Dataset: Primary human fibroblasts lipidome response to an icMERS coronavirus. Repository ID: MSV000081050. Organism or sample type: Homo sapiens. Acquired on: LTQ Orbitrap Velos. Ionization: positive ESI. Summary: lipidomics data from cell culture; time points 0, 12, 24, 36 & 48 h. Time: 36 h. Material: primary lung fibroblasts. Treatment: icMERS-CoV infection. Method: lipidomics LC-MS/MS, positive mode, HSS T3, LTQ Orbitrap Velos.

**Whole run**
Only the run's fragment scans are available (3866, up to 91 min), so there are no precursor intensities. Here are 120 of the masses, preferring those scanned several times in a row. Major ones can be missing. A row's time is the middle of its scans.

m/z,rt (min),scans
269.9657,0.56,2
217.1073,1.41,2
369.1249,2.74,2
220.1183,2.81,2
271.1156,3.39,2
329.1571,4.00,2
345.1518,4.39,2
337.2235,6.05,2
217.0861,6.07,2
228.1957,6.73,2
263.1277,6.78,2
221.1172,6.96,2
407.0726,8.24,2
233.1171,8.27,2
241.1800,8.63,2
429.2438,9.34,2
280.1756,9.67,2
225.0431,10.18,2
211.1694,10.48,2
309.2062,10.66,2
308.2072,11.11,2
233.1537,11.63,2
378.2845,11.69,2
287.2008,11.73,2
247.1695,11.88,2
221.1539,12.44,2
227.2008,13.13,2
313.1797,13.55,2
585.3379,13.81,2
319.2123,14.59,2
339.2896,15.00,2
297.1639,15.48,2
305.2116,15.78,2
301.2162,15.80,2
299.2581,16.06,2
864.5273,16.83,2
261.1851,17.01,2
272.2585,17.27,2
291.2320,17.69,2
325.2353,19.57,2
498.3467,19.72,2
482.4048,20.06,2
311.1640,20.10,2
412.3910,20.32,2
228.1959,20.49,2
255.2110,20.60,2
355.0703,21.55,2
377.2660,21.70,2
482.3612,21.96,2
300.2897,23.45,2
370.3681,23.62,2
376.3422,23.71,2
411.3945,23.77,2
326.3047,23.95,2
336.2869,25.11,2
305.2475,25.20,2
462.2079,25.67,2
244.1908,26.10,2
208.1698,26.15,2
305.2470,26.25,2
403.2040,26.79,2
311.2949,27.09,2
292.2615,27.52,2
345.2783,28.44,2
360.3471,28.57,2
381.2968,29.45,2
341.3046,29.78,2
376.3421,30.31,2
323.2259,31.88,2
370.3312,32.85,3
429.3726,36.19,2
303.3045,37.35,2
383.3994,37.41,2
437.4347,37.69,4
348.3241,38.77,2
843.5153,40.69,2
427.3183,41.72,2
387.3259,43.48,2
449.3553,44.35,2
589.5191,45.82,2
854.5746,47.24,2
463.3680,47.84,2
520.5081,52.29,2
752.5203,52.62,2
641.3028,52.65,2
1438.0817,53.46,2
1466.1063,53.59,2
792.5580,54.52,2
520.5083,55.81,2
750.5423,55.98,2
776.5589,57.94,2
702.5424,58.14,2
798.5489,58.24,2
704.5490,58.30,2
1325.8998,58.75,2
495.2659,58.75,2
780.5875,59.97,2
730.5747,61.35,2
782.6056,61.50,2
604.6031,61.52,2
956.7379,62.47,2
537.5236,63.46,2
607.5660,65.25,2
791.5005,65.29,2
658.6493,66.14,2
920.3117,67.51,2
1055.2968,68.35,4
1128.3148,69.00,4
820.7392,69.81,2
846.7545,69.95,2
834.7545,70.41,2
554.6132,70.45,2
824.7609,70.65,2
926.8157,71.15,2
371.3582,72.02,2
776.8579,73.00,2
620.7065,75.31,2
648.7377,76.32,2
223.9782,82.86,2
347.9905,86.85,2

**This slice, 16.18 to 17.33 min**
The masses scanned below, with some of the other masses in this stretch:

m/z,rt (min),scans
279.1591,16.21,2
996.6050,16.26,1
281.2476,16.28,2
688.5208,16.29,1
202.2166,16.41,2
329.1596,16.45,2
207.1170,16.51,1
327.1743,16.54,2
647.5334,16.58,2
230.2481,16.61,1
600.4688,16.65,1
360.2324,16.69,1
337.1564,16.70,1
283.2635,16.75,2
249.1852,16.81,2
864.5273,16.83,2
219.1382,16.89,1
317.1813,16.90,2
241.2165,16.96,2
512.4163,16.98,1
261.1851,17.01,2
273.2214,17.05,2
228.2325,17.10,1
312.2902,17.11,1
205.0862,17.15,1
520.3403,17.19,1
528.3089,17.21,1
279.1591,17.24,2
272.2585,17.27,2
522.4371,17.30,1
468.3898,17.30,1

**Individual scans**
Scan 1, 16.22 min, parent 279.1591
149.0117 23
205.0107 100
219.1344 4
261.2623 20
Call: Ion formula C16H23O4+; adduct and structure open. This scan alone may not settle the call. Much of the strong signal is not assigned to this ion.

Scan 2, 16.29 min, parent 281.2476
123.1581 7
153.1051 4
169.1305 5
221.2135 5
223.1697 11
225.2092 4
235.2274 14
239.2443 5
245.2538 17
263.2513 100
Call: Ion formula probably C18H33O2+. Much of the strong signal is not assigned to this ion.

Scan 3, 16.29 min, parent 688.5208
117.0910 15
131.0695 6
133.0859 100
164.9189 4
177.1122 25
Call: Tentatively CCCCCCCCCCCCOCCOCCOCCOCCOCCOCCOCCOCCOCCOCCOCCO or a related isomer (C34H70O12, [M+NH4]+). (p = 0.66).
Annotated peaks:
  117.0910 C6H13O2+
  131.0695 C6H11O3+
  133.0859 C6H13O3+
  177.1122 C8H17O4+

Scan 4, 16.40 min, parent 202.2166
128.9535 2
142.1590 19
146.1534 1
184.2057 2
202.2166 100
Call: Ion C12H28NO+, likely [M+H]+ of C12H27NO; structure open. (p = 0.87).
Annotated peaks:
  142.1590 C9H20N+
  146.1534 C8H20NO+
  184.2057 C12H26N+
  202.2166 C12H28NO+ (precursor)

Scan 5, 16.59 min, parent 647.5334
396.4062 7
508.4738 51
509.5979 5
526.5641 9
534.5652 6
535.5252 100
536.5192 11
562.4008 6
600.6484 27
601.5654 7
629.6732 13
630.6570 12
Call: Reads as inorganic or metal-containing ion. (p = 0.65)

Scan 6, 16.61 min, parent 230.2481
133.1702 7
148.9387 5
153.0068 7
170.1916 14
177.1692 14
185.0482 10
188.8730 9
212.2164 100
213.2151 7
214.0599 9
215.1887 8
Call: Ion formula probably C14H32NO+. Much of the strong signal is not assigned to this ion.

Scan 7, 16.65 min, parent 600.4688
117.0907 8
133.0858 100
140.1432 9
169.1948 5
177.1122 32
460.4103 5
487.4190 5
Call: [M+NH4]+ of C30H62O10; probably Polidocanol, CCCCCCCCCCCCOCCOCCOCCOCCOCCOCCOCCOCCOCCO or a near isomer. (p = 0.88).
Annotated peaks:
  117.0907 C6H13O2+
  133.0858 C6H13O3+
  169.1948 C12H25+
  177.1122 C8H17O4+

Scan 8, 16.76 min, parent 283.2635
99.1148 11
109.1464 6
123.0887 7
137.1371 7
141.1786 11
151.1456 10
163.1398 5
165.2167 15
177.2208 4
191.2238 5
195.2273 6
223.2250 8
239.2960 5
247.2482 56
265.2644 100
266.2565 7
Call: Ion formula C18H35O2+; adduct and structure open. This scan alone may not settle the call. Much of the strong signal is not assigned to this ion.

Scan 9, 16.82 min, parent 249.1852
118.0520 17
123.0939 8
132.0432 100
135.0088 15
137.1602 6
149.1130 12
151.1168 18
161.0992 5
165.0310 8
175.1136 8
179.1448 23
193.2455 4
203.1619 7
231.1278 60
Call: Ion formula C16H25O2+; adduct and structure open. This scan alone may not settle the call. Much of the strong signal is not assigned to this ion.

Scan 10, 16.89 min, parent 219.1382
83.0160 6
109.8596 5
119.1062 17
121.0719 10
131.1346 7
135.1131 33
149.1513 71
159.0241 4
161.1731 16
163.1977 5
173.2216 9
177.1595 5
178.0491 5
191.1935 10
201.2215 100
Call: Ion formula C14H19O2+; adduct and structure open. This scan alone may not settle the call. Much of the strong signal is not assigned to this ion.

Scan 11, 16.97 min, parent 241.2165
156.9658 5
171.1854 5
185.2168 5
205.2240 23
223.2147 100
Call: Ion formula C15H29O2+; adduct and structure open. This scan alone may not settle the call. Much of the strong signal is not assigned to this ion.

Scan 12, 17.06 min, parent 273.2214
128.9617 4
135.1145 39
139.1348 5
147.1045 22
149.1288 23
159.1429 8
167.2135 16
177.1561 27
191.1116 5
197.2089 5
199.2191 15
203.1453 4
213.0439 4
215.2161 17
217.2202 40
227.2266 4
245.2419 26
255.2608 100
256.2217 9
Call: Ion formula C19H29O+; adduct and structure open. This scan alone may not settle the call. Much of the strong signal is not assigned to this ion.

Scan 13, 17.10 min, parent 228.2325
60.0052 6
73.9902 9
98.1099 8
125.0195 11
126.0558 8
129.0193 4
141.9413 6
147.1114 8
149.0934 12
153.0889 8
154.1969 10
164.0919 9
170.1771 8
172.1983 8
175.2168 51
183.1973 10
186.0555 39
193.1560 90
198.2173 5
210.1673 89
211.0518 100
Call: Ion formula probably C14H30NO+. This scan alone may not settle the call. Much of the strong signal is not assigned to this ion.

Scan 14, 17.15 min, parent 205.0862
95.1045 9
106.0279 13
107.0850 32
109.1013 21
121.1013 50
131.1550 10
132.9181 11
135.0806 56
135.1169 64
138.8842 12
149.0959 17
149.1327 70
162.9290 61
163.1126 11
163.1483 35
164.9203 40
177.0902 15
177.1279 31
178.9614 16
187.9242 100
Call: Ion formula probably C12H13O3+. This spectrum alone may not be enough to confirm it.

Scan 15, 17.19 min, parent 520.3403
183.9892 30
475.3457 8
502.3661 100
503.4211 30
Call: Ion formula C26H51NO7P+; adduct and structure open. This scan alone may not settle the call. Much of the strong signal is not assigned to this ion.

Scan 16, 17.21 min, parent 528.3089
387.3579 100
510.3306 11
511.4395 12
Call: Ion formula C27H47NO7P+; adduct and structure open. This scan alone may not settle the call. Much of the strong signal is not assigned to this ion.

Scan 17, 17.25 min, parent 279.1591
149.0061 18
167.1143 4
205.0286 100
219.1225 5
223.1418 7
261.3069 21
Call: Ion formula C16H23O4+; adduct and structure open. This scan alone may not settle the call. Much of the strong signal is not assigned to this ion.

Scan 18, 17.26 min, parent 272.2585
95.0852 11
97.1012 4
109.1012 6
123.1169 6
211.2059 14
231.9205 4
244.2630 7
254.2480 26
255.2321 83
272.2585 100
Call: Ion C16H34NO2+, likely [M+H]+ of C16H33NO2; structure open. (p = 0.94). Class: Organonitrogen compounds.
Annotated peaks:
  95.0852 C7H11+
  97.1012 C7H13+
  109.1012 C8H13+
  123.1169 C9H15+
  211.2059 C14H27O+
  244.2630 C15H34NO+
  254.2480 C16H32NO+
  255.2321 C16H31O2+
  272.2585 C16H34NO2+ (precursor)

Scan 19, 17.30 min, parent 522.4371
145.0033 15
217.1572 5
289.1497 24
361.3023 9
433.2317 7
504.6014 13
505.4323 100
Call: Formula candidates: C28H60NO7+ 0.15.

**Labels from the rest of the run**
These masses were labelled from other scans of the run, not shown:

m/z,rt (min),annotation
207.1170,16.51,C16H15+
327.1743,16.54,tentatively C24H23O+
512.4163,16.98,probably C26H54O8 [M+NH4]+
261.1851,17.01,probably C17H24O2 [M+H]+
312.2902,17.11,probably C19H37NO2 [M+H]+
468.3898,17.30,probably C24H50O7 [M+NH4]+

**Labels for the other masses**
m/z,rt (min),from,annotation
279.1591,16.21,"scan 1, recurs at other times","probably C16H23O4+ (the spectrum may be mixed) (perhaps background, or a peak's tail)"
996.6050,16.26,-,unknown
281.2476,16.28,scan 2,tentatively C18H33O2+ (the spectrum may be mixed)
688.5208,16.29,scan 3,"tentatively CCCCCCCCCCCCOCCOCCOCCOCCOCCOCCOCCOCCOCCOCCOCCO or an isomer, C34H70O12 [M+NH4]+, usually a lab contaminant"
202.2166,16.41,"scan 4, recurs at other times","probably C12H27NO [M+H]+ (perhaps background, or a peak's tail)"
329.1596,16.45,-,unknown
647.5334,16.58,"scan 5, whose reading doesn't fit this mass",unknown
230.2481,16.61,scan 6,tentatively C14H32NO+ (the spectrum may be mixed)
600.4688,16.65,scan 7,"likely Polidocanol or an isomer, C30H62O10 [M+NH4]+, usually a lab contaminant"
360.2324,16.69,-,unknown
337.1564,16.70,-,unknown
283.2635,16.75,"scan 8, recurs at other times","probably C18H35O2+ (the spectrum may be mixed) (perhaps background, or a peak's tail)"
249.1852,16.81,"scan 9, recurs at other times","probably C16H25O2+ (the spectrum may be mixed) (perhaps background, or a peak's tail)"
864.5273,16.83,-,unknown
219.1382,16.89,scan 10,probably C14H19O2+ (the spectrum may be mixed)
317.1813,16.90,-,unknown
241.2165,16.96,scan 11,probably C15H29O2+ (the spectrum may be mixed)
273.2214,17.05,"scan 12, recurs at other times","probably C19H29O+ (the spectrum may be mixed) (perhaps background, or a peak's tail)"
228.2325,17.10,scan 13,tentatively C14H30NO+ (the spectrum may be mixed)
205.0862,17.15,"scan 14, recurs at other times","tentatively C12H13O3+ (perhaps background, or a peak's tail)"
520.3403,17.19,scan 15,probably C26H51NO7P+ (the spectrum may be mixed)
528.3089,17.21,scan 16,probably C27H47NO7P+ (the spectrum may be mixed)
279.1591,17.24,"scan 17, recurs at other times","probably C16H23O4+ (the spectrum may be mixed) (perhaps background, or a peak's tail)"
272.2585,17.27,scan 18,probably C16H33NO2 [M+H]+
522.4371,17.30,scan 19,unknown